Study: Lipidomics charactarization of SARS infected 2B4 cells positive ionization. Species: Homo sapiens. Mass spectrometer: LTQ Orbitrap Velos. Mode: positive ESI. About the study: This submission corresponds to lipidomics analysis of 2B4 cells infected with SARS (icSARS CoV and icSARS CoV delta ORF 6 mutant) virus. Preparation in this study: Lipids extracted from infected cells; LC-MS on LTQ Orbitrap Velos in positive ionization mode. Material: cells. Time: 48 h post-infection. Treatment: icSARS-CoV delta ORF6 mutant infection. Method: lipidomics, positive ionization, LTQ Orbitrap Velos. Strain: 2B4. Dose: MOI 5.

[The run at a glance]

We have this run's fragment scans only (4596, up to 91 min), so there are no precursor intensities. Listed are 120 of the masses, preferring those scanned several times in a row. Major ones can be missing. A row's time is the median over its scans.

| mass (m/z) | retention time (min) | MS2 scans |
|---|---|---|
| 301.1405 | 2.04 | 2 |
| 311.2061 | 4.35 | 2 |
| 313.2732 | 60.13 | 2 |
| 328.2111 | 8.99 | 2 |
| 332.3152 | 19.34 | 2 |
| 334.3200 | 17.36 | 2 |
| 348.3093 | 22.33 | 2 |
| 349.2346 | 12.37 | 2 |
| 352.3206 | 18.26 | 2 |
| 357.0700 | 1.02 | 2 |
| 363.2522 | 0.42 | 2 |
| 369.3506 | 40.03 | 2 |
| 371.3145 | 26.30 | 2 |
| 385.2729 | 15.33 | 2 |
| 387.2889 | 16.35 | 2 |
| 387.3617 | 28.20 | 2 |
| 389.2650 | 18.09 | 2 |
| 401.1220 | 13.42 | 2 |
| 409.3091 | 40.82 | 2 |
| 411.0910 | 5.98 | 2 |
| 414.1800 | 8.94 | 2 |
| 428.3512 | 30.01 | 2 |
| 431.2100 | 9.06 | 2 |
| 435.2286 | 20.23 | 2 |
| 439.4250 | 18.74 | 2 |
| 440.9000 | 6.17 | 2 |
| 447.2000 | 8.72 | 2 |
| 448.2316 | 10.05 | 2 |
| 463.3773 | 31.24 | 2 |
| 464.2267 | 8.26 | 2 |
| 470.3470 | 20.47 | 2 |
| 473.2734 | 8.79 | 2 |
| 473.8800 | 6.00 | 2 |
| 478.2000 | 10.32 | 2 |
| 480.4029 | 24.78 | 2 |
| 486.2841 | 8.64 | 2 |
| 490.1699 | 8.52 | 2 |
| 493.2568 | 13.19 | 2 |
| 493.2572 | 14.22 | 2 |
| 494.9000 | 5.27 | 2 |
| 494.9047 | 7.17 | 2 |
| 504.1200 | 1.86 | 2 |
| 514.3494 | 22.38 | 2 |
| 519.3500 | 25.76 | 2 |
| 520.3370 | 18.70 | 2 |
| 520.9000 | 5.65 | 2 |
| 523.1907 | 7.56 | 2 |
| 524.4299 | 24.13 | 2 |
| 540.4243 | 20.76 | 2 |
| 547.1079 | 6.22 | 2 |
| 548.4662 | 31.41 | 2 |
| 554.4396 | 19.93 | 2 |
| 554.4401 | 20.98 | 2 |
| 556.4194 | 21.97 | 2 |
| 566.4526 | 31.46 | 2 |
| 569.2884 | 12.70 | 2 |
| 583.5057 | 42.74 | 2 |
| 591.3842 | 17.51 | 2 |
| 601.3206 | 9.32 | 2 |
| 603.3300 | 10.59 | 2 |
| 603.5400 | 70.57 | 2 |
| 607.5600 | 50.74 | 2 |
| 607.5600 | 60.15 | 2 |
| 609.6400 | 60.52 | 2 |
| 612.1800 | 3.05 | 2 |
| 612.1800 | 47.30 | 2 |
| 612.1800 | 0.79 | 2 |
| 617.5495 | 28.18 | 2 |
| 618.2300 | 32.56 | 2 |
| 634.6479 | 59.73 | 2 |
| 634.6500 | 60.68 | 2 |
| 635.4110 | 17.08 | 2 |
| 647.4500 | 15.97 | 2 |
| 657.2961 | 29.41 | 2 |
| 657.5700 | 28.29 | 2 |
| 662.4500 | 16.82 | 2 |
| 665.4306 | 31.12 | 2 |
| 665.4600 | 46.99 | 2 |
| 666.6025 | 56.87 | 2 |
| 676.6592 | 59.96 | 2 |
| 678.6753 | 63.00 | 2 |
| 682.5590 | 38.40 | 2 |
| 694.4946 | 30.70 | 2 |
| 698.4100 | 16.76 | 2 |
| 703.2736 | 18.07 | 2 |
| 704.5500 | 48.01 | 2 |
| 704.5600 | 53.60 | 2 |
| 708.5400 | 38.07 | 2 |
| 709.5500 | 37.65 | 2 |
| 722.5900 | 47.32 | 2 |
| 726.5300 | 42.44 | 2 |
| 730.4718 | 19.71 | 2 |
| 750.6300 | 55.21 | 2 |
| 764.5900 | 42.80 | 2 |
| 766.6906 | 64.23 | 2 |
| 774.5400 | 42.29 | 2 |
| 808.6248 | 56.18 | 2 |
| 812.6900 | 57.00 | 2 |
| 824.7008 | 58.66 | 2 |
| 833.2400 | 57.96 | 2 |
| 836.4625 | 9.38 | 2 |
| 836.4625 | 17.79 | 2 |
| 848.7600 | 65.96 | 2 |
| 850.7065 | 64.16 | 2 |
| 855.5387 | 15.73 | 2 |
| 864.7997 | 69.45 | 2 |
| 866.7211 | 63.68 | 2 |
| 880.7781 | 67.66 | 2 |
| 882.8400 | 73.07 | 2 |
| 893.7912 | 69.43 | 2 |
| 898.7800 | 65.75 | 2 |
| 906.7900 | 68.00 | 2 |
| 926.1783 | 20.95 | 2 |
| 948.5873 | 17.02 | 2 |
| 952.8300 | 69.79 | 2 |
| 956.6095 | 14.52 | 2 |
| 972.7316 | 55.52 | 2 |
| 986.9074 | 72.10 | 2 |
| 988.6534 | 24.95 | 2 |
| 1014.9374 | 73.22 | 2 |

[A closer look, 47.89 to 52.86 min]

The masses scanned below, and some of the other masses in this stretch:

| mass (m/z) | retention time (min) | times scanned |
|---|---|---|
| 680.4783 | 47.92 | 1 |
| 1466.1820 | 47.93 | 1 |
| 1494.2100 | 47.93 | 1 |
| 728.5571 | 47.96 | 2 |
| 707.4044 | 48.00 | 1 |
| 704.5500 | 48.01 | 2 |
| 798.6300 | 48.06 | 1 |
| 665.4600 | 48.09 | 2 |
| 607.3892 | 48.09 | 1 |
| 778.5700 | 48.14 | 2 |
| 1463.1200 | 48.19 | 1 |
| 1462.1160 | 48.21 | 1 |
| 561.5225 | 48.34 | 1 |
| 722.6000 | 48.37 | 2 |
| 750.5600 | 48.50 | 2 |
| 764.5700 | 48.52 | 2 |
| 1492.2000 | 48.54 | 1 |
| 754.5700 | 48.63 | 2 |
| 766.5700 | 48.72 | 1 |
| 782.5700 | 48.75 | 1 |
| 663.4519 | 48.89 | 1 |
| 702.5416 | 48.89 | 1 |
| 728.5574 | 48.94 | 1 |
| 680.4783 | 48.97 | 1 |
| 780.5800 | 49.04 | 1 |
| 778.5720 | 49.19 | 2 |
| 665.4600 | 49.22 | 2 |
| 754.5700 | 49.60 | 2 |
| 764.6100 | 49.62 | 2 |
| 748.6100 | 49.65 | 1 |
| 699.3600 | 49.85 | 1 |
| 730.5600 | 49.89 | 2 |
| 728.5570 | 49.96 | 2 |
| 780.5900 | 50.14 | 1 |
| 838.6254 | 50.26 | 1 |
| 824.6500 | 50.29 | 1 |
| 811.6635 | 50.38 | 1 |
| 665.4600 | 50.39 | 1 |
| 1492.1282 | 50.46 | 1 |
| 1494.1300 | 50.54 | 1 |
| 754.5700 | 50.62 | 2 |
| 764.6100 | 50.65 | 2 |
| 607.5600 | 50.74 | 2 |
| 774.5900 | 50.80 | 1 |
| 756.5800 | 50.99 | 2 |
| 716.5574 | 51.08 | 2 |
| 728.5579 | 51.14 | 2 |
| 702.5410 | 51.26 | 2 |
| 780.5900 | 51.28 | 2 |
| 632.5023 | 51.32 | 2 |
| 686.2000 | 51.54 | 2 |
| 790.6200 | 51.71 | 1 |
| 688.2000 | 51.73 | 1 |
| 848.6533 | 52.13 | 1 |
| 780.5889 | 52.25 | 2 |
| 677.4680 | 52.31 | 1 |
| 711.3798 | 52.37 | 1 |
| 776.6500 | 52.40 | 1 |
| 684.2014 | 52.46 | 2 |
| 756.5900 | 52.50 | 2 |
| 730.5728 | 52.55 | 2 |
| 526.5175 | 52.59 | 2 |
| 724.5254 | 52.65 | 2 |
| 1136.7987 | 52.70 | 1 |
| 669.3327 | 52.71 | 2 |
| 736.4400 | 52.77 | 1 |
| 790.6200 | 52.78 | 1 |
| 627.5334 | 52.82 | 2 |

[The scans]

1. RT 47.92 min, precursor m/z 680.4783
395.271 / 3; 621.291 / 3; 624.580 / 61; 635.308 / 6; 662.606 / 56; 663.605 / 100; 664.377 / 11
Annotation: Tentative composition C42H67NO4P+. This ion alone may not settle the call. Some main peaks are unassigned, so the spectrum may be mixed.

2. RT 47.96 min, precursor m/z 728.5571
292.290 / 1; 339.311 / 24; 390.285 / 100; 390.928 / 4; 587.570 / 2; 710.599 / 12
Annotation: Tentative composition C41H79NO7P+.

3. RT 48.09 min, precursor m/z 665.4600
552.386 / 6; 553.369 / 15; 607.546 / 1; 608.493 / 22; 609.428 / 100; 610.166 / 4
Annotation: Tentative composition C42H64O4P+. What was isolated is the M+2 isotope of that ion.

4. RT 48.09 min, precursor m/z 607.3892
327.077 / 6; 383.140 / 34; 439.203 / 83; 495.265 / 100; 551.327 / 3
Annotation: C38H56O4P+; most likely C38H55O4P as [M+H]+. No structure assigned. Class: Organic phosphoric acids and derivatives.
Candidates for C38H55O4P [M+H]+, with the chance of each:
CC(C)(C)c1ccc(OP(=O)(Oc2ccc(C(C)(C)C)cc2C(C)(C)C)Oc2ccc(C(C)(C)C)cc2C(C)(C)C)cc1 (in silico): 16%
(2-tert-butylphenyl) bis(2,4-ditert-butylphenyl) phosphate, CC(C)(C)c1ccc(OP(=O)(Oc2ccccc2C(C)(C)C)Oc2ccc(C(C)(C)C)cc2C(C)(C)C)c(C(C)(C)C)c1: 4%
not listed: 80%
Fragment ions:
327.077: C18H16O4P+
383.140: C22H24O4P+
439.203: C26H32O4P+
495.265: C30H40O4P+

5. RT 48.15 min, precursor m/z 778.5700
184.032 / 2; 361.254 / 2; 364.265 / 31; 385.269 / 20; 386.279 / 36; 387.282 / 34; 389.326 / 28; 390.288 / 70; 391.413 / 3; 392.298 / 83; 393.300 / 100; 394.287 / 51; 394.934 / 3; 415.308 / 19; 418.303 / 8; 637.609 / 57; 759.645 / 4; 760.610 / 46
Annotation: Tentative composition C45H81NO7P+. A better scan would help confirm this.

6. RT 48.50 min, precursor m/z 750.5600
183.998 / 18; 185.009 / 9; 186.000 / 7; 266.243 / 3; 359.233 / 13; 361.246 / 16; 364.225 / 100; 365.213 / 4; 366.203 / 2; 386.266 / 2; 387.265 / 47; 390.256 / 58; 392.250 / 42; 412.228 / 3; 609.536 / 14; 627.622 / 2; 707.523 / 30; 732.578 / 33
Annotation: Tentative formulas, best first: C40H81NO9P+, score 0.30.

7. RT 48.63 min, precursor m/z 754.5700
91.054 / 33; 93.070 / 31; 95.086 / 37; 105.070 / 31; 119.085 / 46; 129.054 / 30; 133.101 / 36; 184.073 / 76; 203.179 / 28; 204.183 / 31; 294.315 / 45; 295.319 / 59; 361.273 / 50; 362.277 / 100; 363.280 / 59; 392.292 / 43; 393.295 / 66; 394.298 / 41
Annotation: Tentative composition C43H81NO7P+. A better scan would help confirm this.
Fragment ions:
91.054: C7H7+
93.070: C7H9+
95.086: C7H11+
105.070: C8H9+
119.085: C9H11+
129.054: C6H9O3+
133.101: C10H13+
184.073: C5H15NO4P+
203.179: C15H23+
294.315: C20H40N+
361.273: C23H37O3+

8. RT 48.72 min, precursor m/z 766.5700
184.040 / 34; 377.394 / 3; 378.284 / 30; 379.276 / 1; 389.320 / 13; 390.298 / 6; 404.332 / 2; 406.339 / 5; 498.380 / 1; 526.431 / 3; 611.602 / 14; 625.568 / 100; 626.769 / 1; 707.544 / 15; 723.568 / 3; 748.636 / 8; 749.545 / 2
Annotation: Tentative composition C44H81NO7P+. A better scan would help confirm this.
Fragment ions:
184.040: C11H6NO2+
389.320: C29H41+
611.602: C42H77NO+•
625.568: C39H78O3P+

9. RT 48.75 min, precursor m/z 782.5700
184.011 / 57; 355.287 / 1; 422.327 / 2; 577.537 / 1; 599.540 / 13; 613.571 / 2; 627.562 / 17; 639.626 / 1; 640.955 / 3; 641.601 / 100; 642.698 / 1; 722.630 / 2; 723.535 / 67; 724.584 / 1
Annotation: Tentative composition C44H81NO8P+. A better scan would help confirm this.
Fragment ions:
599.540: C40H71O3+
723.535: C42H76O7P+ (C2H5NO lost)

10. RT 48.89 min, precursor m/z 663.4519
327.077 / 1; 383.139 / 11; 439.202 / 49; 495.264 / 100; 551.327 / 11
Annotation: Likely Tris(2,4-di-tert-butylphenyl)phosphate, CC(C)(C)c1ccc(OP(=O)(Oc2ccc(C(C)(C)C)cc2C(C)(C)C)Oc2ccc(C(C)(C)C)cc2C(C)(C)C)c(C(C)(C)C)c1 or a close isomer (C42H63O4P, [M+H]+). Class: Organic phosphoric acids and derivatives.
Candidates for C42H63O4P [M+H]+, with the chance of each:
Tris(2,4-di-tert-butylphenyl)phosphate, CC(C)(C)c1ccc(OP(=O)(Oc2ccc(C(C)(C)C)cc2C(C)(C)C)Oc2ccc(C(C)(C)C)cc2C(C)(C)C)c(C(C)(C)C)c1: 43%
tris(3,5-ditert-butylphenyl) phosphate, CC(C)(C)c1cc(OP(=O)(Oc2cc(C(C)(C)C)cc(C(C)(C)C)c2)Oc2cc(C(C)(C)C)cc(C(C)(C)C)c2)cc(C(C)(C)C)c1: 3%
not listed: 54%
Fragment ions:
383.139: C22H24O4P+
439.202: C26H32O4P+
495.264: C30H40O4P+
551.327: C34H48O4P+

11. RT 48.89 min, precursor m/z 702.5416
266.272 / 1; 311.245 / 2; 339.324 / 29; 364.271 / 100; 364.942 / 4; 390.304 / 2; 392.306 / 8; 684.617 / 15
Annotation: Tentative composition C39H77NO7P+. A better scan would help confirm this.

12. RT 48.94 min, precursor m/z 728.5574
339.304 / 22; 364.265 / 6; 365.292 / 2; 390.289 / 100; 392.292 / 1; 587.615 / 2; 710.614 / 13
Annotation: Likely the lipid PE 36:1 (C41H80NO8P, [M+H-H2O]+).
Fragment ions:
339.304: C25H39+
364.265: C25H34NO+

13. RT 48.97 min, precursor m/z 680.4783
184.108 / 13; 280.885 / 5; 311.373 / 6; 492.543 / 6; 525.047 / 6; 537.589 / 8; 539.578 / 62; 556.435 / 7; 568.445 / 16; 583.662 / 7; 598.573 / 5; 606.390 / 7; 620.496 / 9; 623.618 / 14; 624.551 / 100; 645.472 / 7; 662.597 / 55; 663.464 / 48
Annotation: Tentative composition C42H67NO4P+. This ion alone may not settle the call. Some main peaks are unassigned, so the spectrum may be mixed.

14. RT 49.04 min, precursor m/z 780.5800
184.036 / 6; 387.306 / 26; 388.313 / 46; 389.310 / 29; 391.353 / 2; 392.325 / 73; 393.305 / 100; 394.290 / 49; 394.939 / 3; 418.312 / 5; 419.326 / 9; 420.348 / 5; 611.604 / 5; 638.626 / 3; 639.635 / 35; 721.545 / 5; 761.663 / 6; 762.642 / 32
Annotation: Tentative composition C45H81NO7P+. What was isolated is the M+2 isotope of that ion.

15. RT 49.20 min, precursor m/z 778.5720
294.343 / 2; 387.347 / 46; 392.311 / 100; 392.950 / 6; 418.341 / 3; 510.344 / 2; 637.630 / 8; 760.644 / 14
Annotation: Ion formula C45H81NO7P+; adduct and structure open. A better scan would help confirm this.

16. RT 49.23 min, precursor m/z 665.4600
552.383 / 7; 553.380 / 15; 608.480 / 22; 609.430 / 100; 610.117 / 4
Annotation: Tentative composition C42H64O4P+. What was isolated is the M+2 isotope of that ion.

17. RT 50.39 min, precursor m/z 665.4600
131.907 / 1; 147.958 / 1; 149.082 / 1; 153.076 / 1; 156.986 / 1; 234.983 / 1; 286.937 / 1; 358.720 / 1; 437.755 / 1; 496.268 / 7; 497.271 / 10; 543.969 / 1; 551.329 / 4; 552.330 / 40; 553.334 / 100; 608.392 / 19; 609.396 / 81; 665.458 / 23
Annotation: Precursor loses C4H8 to 609.396. Tentative formulas, best first: C38H65O9+, score 0.68. Top candidate: [M+H]+ of C38H64O9. Under C38H65O9+: peaks explained: 609.396 C34H57O9+, 553.334 C30H49O9+, 497.271 C26H41O9+.

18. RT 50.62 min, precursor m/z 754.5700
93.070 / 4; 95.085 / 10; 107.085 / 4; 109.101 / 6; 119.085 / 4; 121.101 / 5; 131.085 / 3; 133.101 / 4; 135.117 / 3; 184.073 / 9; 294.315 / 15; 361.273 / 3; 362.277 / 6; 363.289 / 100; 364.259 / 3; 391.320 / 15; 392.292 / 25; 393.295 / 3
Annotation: Ion formula C43H81NO7P+; adduct and structure open. Class: Glycerophospholipids.
Fragment ions:
93.070: C7H9+
95.085: C7H11+
109.101: C8H13+
119.085: C9H11+
121.101: C9H13+
184.073: C5H15NO4P+
294.315: C20H40N+
363.289: C23H39O3+
391.320: C25H43O3+
392.292: C20H43NO4P+

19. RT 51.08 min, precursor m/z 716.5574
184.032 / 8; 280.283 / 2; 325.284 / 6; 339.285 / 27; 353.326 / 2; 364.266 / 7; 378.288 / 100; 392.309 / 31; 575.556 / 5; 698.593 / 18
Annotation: Ion formula C40H79NO7P+; adduct and structure open. Class: Glycerophospholipids.

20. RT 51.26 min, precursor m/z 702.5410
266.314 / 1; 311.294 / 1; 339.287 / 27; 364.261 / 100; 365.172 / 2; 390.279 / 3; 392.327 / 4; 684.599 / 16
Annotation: C39H77NO7P+; most likely C39H76NO7P as [M+H]+. No structure assigned. Class: Glycerophospholipids.
Fragment ions:
364.261: C18H39NO4P+
392.327: C21H47NO3P+

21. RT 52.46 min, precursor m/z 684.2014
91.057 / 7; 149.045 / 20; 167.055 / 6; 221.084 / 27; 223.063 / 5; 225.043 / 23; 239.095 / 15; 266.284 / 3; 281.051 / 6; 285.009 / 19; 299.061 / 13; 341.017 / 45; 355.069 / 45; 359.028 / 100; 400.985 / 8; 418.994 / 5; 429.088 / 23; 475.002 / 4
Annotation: Likely siloxane background ion.

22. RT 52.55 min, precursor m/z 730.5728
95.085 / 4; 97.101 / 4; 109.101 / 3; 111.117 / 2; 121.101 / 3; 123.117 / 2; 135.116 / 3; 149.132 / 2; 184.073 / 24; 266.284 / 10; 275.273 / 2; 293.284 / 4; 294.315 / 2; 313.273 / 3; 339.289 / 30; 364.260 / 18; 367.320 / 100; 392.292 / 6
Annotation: Ion formula C41H81NO7P+; adduct and structure open. Class: Glycerophospholipids.
Fragment ions:
95.085: C7H11+
184.073: C5H15NO4P+
266.284: C18H36N+
339.289: C21H39O3+
364.260: C18H39NO4P+
367.320: C23H43O3+
392.292: C20H43NO4P+

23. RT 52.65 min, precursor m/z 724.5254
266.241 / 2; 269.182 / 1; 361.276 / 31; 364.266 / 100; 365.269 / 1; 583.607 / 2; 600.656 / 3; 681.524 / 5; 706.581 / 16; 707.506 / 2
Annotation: Tentative composition C41H75NO7P+. A better scan would help confirm this.

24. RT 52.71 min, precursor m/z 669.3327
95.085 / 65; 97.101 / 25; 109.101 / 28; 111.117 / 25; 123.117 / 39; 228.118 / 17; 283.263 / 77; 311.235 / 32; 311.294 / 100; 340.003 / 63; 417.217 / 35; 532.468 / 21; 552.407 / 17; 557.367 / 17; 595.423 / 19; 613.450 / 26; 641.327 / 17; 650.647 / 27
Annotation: Fragments with one fitting formula: 123.117 C9H15+, 111.117 C8H15+, 109.101 C8H13+, 97.101 C7H13+, 95.085 C7H11+.

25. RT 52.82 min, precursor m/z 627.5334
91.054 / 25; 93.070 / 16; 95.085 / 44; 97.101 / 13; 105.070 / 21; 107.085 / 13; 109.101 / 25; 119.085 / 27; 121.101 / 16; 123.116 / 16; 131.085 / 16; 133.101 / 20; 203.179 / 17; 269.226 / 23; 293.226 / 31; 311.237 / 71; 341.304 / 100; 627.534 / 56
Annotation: C41H71O4+; most likely C41H72O5 as [M+H-H2O]+. No structure assigned. Class: Glycerolipids.
Fragment ions:
91.054: C7H7+
93.070: C7H9+
95.085: C7H11+
97.101: C7H13+
105.070: C8H9+
107.085: C8H11+
109.101: C8H13+
119.085: C9H11+
121.101: C9H13+
123.116: C9H15+
131.085: C10H11+
133.101: C10H13+
203.179: C15H23+
269.226: C20H29+
293.226: C22H29+
311.237: C22H31O+
341.304: C21H41O3+
627.534: C41H71O4+ (precursor)

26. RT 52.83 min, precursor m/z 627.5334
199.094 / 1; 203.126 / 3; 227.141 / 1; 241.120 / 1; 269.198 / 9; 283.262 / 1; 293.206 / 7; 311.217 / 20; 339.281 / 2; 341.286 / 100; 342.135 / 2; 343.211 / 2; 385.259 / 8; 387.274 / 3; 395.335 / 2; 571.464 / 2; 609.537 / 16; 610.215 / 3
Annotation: Tentative composition C41H71O4+. A better scan would help confirm this.

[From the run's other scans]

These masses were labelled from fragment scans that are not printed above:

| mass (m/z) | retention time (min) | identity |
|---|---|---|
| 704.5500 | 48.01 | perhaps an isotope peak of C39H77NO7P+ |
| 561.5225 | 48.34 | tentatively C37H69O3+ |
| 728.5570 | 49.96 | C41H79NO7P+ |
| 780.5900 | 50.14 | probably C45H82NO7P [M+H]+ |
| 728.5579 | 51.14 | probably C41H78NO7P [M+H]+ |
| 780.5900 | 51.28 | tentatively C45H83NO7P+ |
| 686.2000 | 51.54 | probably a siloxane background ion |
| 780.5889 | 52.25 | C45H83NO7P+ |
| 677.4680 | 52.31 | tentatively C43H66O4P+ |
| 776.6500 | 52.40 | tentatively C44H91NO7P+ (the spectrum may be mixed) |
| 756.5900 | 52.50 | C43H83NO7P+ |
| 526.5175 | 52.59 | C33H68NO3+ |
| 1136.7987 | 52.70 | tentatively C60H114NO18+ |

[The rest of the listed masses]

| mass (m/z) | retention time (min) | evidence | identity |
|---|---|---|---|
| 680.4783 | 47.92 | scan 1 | tentatively C42H67NO4P+ (the spectrum may be mixed) |
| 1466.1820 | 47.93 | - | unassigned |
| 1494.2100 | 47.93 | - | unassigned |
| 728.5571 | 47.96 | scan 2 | tentatively C41H79NO7P+ |
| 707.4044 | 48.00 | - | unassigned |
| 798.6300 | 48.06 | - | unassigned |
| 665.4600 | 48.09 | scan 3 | perhaps an isotope peak of C42H64O4P+ |
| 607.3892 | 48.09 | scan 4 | probably C38H55O4P [M+H]+ |
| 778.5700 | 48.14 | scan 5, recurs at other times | tentatively C45H81NO7P+ (perhaps background, or a peak's tail) |
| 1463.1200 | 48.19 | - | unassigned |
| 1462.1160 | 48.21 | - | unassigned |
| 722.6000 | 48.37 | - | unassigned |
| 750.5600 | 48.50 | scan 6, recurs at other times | unassigned (perhaps background, or a peak's tail) |
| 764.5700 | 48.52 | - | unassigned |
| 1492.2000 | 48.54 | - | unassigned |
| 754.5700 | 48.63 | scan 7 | tentatively C43H81NO7P+ |
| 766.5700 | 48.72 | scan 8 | tentatively C44H81NO7P+ |
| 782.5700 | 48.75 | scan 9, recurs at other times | tentatively C44H81NO8P+ (perhaps background, or a peak's tail) |
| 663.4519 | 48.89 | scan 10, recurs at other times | likely Tris(2,4-di-tert-butylphenyl)phosphate or an isomer, C42H63O4P [M+H]+, usually a lab contaminant (perhaps background, or a peak's tail) |
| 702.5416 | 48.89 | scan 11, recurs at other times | tentatively C39H77NO7P+ (perhaps background, or a peak's tail) |
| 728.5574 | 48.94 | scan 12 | likely PE 36:1, C41H80NO8P [M+H-H2O]+ |
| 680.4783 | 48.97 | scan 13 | tentatively C42H67NO4P+ (the spectrum may be mixed) |
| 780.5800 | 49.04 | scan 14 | perhaps an isotope peak of C45H81NO7P+ |
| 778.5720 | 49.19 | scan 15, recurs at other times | probably C45H81NO7P+ (perhaps background, or a peak's tail) |
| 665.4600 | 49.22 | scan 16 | perhaps an isotope peak of C42H64O4P+ |
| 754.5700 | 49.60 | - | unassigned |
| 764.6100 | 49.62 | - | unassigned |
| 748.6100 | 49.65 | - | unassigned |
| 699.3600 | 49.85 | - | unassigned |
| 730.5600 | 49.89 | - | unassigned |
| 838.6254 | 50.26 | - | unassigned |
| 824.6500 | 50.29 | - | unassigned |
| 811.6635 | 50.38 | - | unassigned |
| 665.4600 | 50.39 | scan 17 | unassigned |
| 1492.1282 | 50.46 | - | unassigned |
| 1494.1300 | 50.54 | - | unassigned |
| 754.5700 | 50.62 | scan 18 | C43H81NO7P+ |
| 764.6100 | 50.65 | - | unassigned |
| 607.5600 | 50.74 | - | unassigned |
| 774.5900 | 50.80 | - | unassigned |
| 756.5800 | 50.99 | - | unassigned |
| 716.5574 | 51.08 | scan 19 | C40H79NO7P+ |
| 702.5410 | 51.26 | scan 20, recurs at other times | probably C39H76NO7P [M+H]+ (perhaps background, or a peak's tail) |
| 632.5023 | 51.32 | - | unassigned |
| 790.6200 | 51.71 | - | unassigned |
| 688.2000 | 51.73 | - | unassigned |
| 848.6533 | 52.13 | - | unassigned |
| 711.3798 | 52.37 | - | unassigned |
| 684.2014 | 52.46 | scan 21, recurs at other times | probably a siloxane background ion (perhaps background, or a peak's tail) |
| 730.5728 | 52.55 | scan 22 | C41H81NO7P+ |
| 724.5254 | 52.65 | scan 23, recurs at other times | tentatively C41H75NO7P+ (perhaps background, or a peak's tail) |
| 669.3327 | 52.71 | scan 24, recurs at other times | unassigned (perhaps background, or a peak's tail) |
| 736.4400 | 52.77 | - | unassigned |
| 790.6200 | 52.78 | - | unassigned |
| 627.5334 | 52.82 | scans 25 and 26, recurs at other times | probably C41H72O5 [M+H-H2O]+ (perhaps background, or a peak's tail) |